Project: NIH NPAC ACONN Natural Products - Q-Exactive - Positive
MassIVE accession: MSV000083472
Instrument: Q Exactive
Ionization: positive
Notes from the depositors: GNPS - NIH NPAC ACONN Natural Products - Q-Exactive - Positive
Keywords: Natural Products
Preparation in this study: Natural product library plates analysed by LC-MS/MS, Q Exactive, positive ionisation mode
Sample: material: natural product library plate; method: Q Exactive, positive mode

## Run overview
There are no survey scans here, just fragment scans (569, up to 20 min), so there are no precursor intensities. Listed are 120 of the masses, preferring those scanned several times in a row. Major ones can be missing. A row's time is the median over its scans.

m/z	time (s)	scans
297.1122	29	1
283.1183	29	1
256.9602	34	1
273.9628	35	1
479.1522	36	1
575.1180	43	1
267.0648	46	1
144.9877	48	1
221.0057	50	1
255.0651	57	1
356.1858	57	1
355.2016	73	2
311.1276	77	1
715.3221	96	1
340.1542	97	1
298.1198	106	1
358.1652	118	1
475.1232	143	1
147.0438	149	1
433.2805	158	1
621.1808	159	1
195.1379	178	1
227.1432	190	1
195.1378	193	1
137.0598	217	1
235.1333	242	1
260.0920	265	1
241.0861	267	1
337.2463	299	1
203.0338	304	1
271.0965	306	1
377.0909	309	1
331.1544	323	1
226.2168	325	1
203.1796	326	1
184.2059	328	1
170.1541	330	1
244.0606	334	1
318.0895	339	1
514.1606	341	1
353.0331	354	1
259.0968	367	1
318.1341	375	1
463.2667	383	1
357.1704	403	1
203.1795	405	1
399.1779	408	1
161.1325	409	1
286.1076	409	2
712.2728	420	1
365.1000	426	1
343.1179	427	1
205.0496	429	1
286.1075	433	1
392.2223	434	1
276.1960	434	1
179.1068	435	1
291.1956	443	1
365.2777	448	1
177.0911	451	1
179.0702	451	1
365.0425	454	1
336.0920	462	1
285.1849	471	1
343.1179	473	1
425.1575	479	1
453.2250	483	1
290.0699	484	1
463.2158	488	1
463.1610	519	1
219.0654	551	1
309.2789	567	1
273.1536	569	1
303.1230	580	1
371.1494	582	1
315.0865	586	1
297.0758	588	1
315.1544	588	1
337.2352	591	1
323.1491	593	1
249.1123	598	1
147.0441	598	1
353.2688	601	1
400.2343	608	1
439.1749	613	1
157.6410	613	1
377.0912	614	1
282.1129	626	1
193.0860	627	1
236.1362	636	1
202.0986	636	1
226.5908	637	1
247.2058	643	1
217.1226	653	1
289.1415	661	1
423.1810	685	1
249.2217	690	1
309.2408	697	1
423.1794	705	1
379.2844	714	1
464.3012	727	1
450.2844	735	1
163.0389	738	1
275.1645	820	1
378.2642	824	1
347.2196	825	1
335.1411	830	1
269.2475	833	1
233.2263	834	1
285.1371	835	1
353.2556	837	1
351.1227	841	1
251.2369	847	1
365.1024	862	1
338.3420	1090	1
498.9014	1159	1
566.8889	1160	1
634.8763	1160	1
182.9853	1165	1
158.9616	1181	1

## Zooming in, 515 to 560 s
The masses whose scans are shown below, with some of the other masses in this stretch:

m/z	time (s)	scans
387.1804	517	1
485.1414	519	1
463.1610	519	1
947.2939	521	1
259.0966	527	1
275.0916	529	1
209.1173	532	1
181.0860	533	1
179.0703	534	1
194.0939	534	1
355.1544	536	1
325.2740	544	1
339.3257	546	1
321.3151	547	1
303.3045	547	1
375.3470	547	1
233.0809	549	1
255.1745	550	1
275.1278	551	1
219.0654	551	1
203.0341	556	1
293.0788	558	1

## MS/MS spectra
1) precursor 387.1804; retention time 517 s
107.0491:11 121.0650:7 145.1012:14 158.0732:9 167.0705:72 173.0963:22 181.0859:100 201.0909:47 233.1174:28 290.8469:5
Level 2: Fragransin B2 | C22H28O7 | [M+H-H2O]+ | c1c(C2OC(c3cc(OC)c(O)c(OC)c3)C(C)C2C)cc(OC)c(O)c1OC Stereochemistry is not determined. Class: Lignans, neolignans and related compounds / Furanoid lignans.
Peak assignments:
  233.1174 = C14H17O3+
  201.0909 = C13H13O2+
  181.0859 = C10H13O3+
  173.0963 = C12H13O+
  167.0705 = C9H11O3+
  145.1012 = C11H13+
  121.0650 = C8H9O+
  107.0491 = C7H7O+

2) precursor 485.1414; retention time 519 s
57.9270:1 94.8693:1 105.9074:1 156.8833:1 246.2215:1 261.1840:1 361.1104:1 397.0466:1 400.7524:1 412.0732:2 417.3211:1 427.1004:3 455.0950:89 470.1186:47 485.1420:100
Tentative composition C23H26NaO10+. Estimated probability 0.66. Likely class: Flavonoids.
Peak assignments:
  485.1420 = precursor
  470.1186 = C22H23NaO10+•
  455.0950 = C21H20NaO10+

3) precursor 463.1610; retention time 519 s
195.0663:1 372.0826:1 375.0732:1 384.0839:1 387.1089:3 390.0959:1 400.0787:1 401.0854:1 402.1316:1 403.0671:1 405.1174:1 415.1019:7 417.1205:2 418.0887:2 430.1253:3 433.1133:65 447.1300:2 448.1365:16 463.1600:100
Likely formula C23H26O10 ([M+H]+, ion C23H27O10+). Estimated probability 0.91. Likely class: Flavonoids.
Peak assignments:
  463.1600 = precursor
  448.1365 = C22H24O10+•
  433.1133 = C21H21O10+
  415.1019 = C21H19O9+
Ranked candidates for C23H26O10 [M+H]+:
  Exoticin, COc1cc(-c2oc3c(OC)c(OC)c(OC)c(OC)c3c(=O)c2OC)cc(OC)c1OC 0.13
  Purpurascenin, COc1cc(OC)c(-c2oc3c(OC)c(OC)c(OC)c(OC)c3c(=O)c2OC)cc1OC 0.05
  none of these 0.82

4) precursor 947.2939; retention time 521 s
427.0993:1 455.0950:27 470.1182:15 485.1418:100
Comes out with scan 3, and the two masses fit one molecule, C23H26O10, as [M+H]+ there and [2M+Na]+ here. The ion is then C46H52NaO20+.
Peak assignments:
  485.1418 = C23H26NaO10+
  470.1182 = C22H23NaO10+•
  455.0950 = C21H20NaO10+

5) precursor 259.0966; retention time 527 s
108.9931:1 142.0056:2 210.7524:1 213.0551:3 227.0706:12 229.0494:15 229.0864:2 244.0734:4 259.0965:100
[M+H]+, C15H14O4, COc1c2c(cc3oc(=O)ccc13)OC(C)(C)C=C2, Xanthoxyletin [level 2]. Compound class: Phenylpropanoids and polyketides / Coumarins and derivatives.
Peak assignments:
  259.0965 = precursor
  244.0734 = C14H12O4+•
  229.0864 = C14H13O3+
  229.0494 = C13H9O4+
  227.0706 = C14H11O3+
  213.0551 = C13H9O3+

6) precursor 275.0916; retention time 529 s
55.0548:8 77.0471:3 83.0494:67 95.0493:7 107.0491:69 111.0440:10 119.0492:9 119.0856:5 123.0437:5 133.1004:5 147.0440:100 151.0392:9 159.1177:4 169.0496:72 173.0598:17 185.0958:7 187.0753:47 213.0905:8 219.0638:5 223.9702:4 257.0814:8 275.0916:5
Composition C15H15O5+; not identified further. Estimated probability 0.99.
Peak assignments:
  275.0916 = precursor
  257.0814 = C15H13O4+
  213.0905 = C14H13O2+
  187.0753 = C12H11O2+
  185.0958 = C13H13O+
  173.0598 = C11H9O2+
  169.0496 = C8H9O4+
  151.0392 = C8H7O3+
  147.0440 = C9H7O2+
  123.0437 = C7H7O2+
  119.0856 = C9H11+
  119.0492 = C8H7O+
  111.0440 = C6H7O2+
  107.0491 = C7H7O+
  95.0493 = C6H7O+
  83.0494 = C5H7O+
  55.0548 = C4H7+

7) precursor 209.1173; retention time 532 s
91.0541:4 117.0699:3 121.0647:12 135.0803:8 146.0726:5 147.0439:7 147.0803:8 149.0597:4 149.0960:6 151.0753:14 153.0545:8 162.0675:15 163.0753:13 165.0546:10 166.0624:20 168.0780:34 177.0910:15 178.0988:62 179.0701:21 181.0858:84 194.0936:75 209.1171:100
Composition C12H17O3+; not identified further. Estimated probability 1.00.
Peak assignments:
  209.1171 = precursor
  194.0936 = C11H14O3+•
  181.0858 = C10H13O3+
  179.0701 = C10H11O3+
  178.0988 = C11H14O2+•
  177.0910 = C11H13O2+
  168.0780 = C9H12O3+•
  166.0624 = C9H10O3+•
  165.0546 = C9H9O3+
  163.0753 = C10H11O2+
  162.0675 = C10H10O2+•
  153.0545 = C8H9O3+
  151.0753 = C9H11O2+
  149.0960 = C10H13O+
  149.0597 = C9H9O2+
  147.0803 = C10H11O+
  147.0439 = C9H7O2+
  135.0803 = C9H11O+
  121.0647 = C8H9O+
  91.0541 = C7H7+

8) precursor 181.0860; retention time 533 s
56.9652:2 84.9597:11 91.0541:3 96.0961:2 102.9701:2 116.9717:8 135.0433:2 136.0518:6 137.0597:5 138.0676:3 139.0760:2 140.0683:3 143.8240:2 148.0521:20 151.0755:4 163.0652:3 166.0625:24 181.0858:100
Tentative composition C10H13O3+. Estimated probability 0.88.
Peak assignments:
  181.0858 = precursor
  166.0625 = C9H10O3+•
  151.0755 = C9H11O2+
  148.0521 = C9H8O2+•
  139.0760 = C8H11O2+
  138.0676 = C8H10O2+•
  137.0597 = C8H9O2+
  136.0518 = C8H8O2+•
  135.0433 = C8H7O2+
  91.0541 = C7H7+
Ranked candidates:
  3,4,5-Trimethoxybenzyl alcohol, COc1cc(CO)cc(OC)c1OC as [M+H-H2O]+ 0.15
  2',6'-Dimethoxyacetophenone, COc1cccc(OC)c1C(C)=O as [M+H]+ 0.10
  none of these 0.75

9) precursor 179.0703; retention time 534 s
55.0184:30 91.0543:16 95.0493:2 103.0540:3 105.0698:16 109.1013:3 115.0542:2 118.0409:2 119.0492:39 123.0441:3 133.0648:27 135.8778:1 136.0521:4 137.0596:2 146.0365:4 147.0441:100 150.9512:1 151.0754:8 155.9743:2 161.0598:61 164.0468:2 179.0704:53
C10H10O3, seen as [M+H]+. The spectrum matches Coniferyl aldehyde, COc1cc(C=CC=O)ccc1O (MSI level 2). Isomers are not excluded. Class: Benzenoids / Phenols.
Peak assignments:
  179.0704 = precursor
  161.0598 = C10H9O2+
  151.0754 = C9H11O2+
  147.0441 = C9H7O2+ coumaroyl acylium
  137.0596 = C8H9O2+
  133.0648 = C9H9O+
  123.0441 = C7H7O2+
  119.0492 = C8H7O+
  115.0542 = C9H7+
  105.0698 = C8H9+
  103.0540 = C8H7+
  95.0493 = C6H7O+
  91.0543 = C7H7+ benzyl/tropylium
  55.0184 = C3H3O+

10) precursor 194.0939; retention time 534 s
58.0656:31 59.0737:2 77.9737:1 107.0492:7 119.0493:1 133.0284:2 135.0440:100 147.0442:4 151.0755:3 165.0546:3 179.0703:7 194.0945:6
Tentative composition C9H12N3O2+. Estimated probability 0.65.
Peak assignments:
  194.0945 = precursor
  135.0440 = C8H7O2+
  107.0492 = C7H7O+
  58.0656 = C3H8N+

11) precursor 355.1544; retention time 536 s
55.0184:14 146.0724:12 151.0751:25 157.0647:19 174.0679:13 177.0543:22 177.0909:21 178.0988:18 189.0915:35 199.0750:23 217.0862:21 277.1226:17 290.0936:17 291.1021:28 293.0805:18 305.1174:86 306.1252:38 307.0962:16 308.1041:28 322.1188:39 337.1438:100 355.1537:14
Composition C21H23O5+; not identified further. Estimated probability 1.00.
Peak assignments:
  355.1537 = precursor
  337.1438 = C21H21O4+
  308.1041 = C19H16O4+•
  307.0962 = C19H15O4+
  306.1252 = C20H18O3+•
  305.1174 = C20H17O3+
  293.0805 = C18H13O4+
  291.1021 = C19H15O3+
  290.0936 = C19H14O3+•
  277.1226 = C19H17O2+
  217.0862 = C13H13O3+
  199.0750 = C13H11O2+
  189.0915 = C12H13O2+
  178.0988 = C11H14O2+•
  177.0909 = C11H13O2+
  177.0543 = C10H9O3+
  174.0679 = C11H10O2+•
  157.0647 = C11H9O+
  151.0751 = C9H11O2+
  146.0724 = C10H10O+•
  55.0184 = C3H3O+

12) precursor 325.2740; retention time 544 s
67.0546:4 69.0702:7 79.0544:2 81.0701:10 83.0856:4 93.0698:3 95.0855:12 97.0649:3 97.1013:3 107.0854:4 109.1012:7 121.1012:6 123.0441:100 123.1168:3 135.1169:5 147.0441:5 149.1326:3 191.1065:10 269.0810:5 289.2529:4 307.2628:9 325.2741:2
Tentative composition C20H37O3+. Estimated probability 0.89.
Peak assignments:
  325.2741 = precursor
  307.2628 = C20H35O2+
  289.2529 = C20H33O+
  135.1169 = C10H15+
  123.0441 = C7H7O2+
  121.1012 = C9H13+
  109.1012 = C8H13+
  95.0855 = C7H11+
  83.0856 = C6H11+
  81.0701 = C6H9+
  69.0702 = C5H9+

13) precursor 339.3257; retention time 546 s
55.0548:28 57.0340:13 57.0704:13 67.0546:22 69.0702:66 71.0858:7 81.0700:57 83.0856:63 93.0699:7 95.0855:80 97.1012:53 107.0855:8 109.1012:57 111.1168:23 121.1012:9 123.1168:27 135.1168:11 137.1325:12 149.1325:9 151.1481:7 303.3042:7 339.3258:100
Composition C22H43O2+; not identified further. Estimated probability 1.00. Likely class: Fatty Acyls.
Peak assignments:
  339.3258 = precursor
  303.3042 = C22H39+
  151.1481 = C11H19+
  149.1325 = C11H17+
  137.1325 = C10H17+
  135.1168 = C10H15+
  123.1168 = C9H15+
  121.1012 = C9H13+
  111.1168 = C8H15+
  109.1012 = C8H13+
  107.0855 = C8H11+
  97.1012 = C7H13+
  95.0855 = C7H11+
  93.0699 = C7H9+
  83.0856 = C6H11+
  81.0700 = C6H9+
  71.0858 = C5H11+
  69.0702 = C5H9+
  67.0546 = C5H7+
  57.0704 = C4H9+
  57.0340 = C3H5O+
  55.0548 = C4H7+

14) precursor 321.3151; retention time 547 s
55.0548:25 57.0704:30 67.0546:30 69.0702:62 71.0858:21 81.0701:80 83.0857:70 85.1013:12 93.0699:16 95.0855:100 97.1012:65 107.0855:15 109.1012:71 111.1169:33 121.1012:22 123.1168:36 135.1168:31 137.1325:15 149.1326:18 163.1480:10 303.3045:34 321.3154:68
Composition C22H41O+; not identified further. Estimated probability 1.00.
Peak assignments:
  321.3154 = precursor
  303.3045 = C22H39+
  163.1480 = C12H19+
  149.1326 = C11H17+
  137.1325 = C10H17+
  135.1168 = C10H15+
  123.1168 = C9H15+
  121.1012 = C9H13+
  111.1169 = C8H15+
  109.1012 = C8H13+
  107.0855 = C8H11+
  97.1012 = C7H13+
  95.0855 = C7H11+
  93.0699 = C7H9+
  85.1013 = C6H13+
  83.0857 = C6H11+
  81.0701 = C6H9+
  71.0858 = C5H11+
  69.0702 = C5H9+
  67.0546 = C5H7+
  57.0704 = C4H9+
  55.0548 = C4H7+

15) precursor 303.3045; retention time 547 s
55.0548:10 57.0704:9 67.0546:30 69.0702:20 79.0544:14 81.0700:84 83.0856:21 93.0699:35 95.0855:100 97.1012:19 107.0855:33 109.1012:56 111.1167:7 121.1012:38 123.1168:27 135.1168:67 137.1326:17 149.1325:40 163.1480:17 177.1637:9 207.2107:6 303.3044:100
Composition C22H39+; not identified further. Estimated probability 0.98.
Peak assignments:
  303.3044 = precursor
  207.2107 = C15H27+
  177.1637 = C13H21+
  163.1480 = C12H19+
  149.1325 = C11H17+
  137.1326 = C10H17+
  135.1168 = C10H15+
  123.1168 = C9H15+
  121.1012 = C9H13+
  111.1167 = C8H15+
  109.1012 = C8H13+
  107.0855 = C8H11+
  97.1012 = C7H13+
  95.0855 = C7H11+
  93.0699 = C7H9+
  83.0856 = C6H11+
  81.0700 = C6H9+
  79.0544 = C6H7+
  69.0702 = C5H9+
  67.0546 = C5H7+
  57.0704 = C4H9+
  55.0548 = C4H7+
Ranked candidates for C22H40O [M+H-H2O]+:
  2-ethyl-3-[(2Z,5Z)-octadeca-2,5-dienyl]oxirane, CCCCCCCCCCCCC=CCC=CCC1OC1CC 0.05
  CCC=CCC=CCC=CC(O)CCCCCCCCCCC (in silico) 0.03
  2-dodecyl-3-[(2Z,5Z)-octa-2,5-dienyl]oxirane, CCC=CCC=CCC1OC1CCCCCCCCCCCC 0.03
  none of these 0.89

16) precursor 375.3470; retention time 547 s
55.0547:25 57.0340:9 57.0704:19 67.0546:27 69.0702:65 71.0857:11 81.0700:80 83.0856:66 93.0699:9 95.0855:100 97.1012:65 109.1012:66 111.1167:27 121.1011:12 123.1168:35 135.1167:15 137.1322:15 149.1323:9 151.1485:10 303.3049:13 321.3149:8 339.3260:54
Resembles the [M+H]+ spectrum of MG 18:0 (m/z 359.3156); the precursor differs by +CH4. Formula C22H46O4, [M+H]+. The formula is firmer than the structure.
Peak assignments:
  151.1485 = C11H19+
  137.1322 = C10H17+
  135.1167 = C10H15+
  123.1168 = C9H15+
  121.1011 = C9H13+
  111.1167 = C8H15+
  109.1012 = C8H13+
  97.1012 = C7H13+
  95.0855 = C7H11+
  93.0699 = C7H9+
  83.0856 = C6H11+
  81.0700 = C6H9+
  71.0857 = C5H11+
  69.0702 = C5H9+
  67.0546 = C5H7+
  57.0704 = C4H9+
  57.0340 = C3H5O+
  55.0547 = C4H7+

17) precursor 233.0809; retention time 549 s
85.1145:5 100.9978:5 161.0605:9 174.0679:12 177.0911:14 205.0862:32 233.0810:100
Composition C13H13O4+; not identified further. Estimated probability 0.95.
Peak assignments:
  233.0810 = precursor
  205.0862 = C12H13O3+
  177.0911 = C11H13O2+
  174.0679 = C11H10O2+•
  161.0605 = C10H9O2+

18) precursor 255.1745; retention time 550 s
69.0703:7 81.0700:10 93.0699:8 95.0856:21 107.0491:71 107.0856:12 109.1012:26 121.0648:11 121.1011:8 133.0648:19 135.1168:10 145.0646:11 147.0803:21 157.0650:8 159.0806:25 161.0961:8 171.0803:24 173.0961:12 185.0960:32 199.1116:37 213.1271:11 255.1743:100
Level 3: related to the [M+H]+ ion of bakuchiol, C=CC(C)(C=Cc1ccc(O)cc1)CCC=C(C)C, with -H2 (-2.0157 Da). Formula C18H22O, [M+H]+. Probably two fewer hydrogens (one more ring or double bond); the site is not known. The formula is firmer than the structure.
Peak assignments:
  255.1743 = precursor
  213.1271 = C15H17O+
  199.1116 = C14H15O+
  185.0960 = C13H13O+
  173.0961 = C12H13O+
  171.0803 = C12H11O+
  161.0961 = C11H13O+
  159.0806 = C11H11O+
  157.0650 = C11H9O+
  147.0803 = C10H11O+
  145.0646 = C10H9O+
  135.1168 = C10H15+
  133.0648 = C9H9O+
  121.1011 = C9H13+
  121.0648 = C8H9O+
  109.1012 = C8H13+
  107.0856 = C8H11+
  107.0491 = C7H7O+
  95.0856 = C7H11+
  93.0699 = C7H9+
  81.0700 = C6H9+
  69.0703 = C5H9+

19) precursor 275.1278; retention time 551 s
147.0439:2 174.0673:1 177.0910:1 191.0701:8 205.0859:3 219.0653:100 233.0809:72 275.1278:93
Level 2: Rutacultin | C16H18O4 | [M+H]+ | C=CC(C)(C)c1cc2cc(OC)c(OC)cc2oc1=O. Belongs to Coumarins and derivatives.
Peak assignments:
  275.1278 = precursor
  233.0809 = C13H13O4+
  219.0653 = C12H11O4+
  205.0859 = C12H13O3+
  191.0701 = C11H11O3+
  177.0910 = C11H13O2+

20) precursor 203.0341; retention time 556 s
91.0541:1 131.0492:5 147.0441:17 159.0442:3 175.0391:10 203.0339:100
Likely formula C11H6O4 ([M+H]+, ion C11H7O4+). Estimated probability 0.99. Likely class: Coumarins and derivatives.
Peak assignments:
  203.0339 = precursor
  175.0391 = C10H7O3+
  159.0442 = C10H7O2+
  147.0441 = C9H7O2+
  131.0492 = C9H7O+
Ranked candidates for C11H6O4 [M+H]+:
  Bergaptol, O=c1ccc2c(O)c3ccoc3cc2o1 0.10
  Isobergaptol, O=c1ccc2c(O)cc3occc3c2o1 0.09
  O=c1ccc2cc3c(cc2o1)OC1OC31 0.07
  Heratomol, O=c1ccc2cc(O)c3occc3c2o1 0.03
  none of these 0.71

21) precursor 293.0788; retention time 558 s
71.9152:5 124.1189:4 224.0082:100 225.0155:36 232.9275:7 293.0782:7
Tentatively Imperatorin, CC(C)=CCOc1c2occc2cc2ccc(=O)oc12 (C16H14O4, [M+Na]+). Estimated probability 0.68. Likely class: Coumarins and derivatives.
Peak assignments:
  293.0782 = precursor
  225.0155 = C11H6NaO4+
Ranked candidates for C16H14O4 [M+Na]+:
  Imperatorin, CC(C)=CCOc1c2occc2cc2ccc(=O)oc12 0.68
  9-[(3-methylbut-3-en-1-yl)oxy]-2H-furo[3,2-g]chromen-2-one, C=C(C)CCOc1c2occc2cc2ccc(=O)oc12 0.07
  9-(2-methylbut-3-en-2-yloxy)furo[3,2-g]chromen-7-one, C=CC(C)(C)Oc1c2occc2cc2ccc(=O)oc12 0.03
  none of these 0.22

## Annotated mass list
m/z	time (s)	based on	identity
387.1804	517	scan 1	putatively Fragransin B2, C22H28O7 [M+H-H2O]+
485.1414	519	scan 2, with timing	probably [M+Na]+ of the molecule that gives 463.1610 (C23H26O10)
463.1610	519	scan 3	probably C23H26O10 [M+H]+
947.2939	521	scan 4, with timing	probably [2M+Na]+ of the molecule that gives 463.1610 (C23H26O10)
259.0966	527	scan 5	putatively Xanthoxyletin, C15H14O4 [M+H]+
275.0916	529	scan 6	C15H15O5+
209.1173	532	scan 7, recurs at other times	C12H17O3+ (perhaps background, or a peak's tail)
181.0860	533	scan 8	tentatively C10H13O3+
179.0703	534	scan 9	putatively Coniferyl aldehyde, C10H10O3 [M+H]+
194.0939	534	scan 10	tentatively C9H12N3O2+
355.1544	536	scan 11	C21H23O5+
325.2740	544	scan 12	tentatively C20H37O3+
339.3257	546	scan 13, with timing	probably [M+H-2H2O]+ of the molecule that gives 375.3470 (C22H46O4)
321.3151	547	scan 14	C22H41O+
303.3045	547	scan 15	C22H39+
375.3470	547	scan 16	probably C22H46O4 [M+H]+
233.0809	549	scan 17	C13H13O4+
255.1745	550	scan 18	probably C18H22O [M+H]+
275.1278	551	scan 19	putatively Rutacultin, C16H18O4 [M+H]+
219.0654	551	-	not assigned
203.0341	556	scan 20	probably C11H6O4 [M+H]+
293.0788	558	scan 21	tentatively Imperatorin, C16H14O4 [M+Na]+

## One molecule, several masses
- At 519 s, 3 masses probably come from one molecule, C23H26O10: 463.1610 [M+H]+, 485.1414 [M+Na]+ and 947.2939 [2M+Na]+.
- At 547 s, 2 masses probably come from one molecule, C22H46O4: 375.3470 [M+H]+ and 339.3257 [M+H-2H2O]+.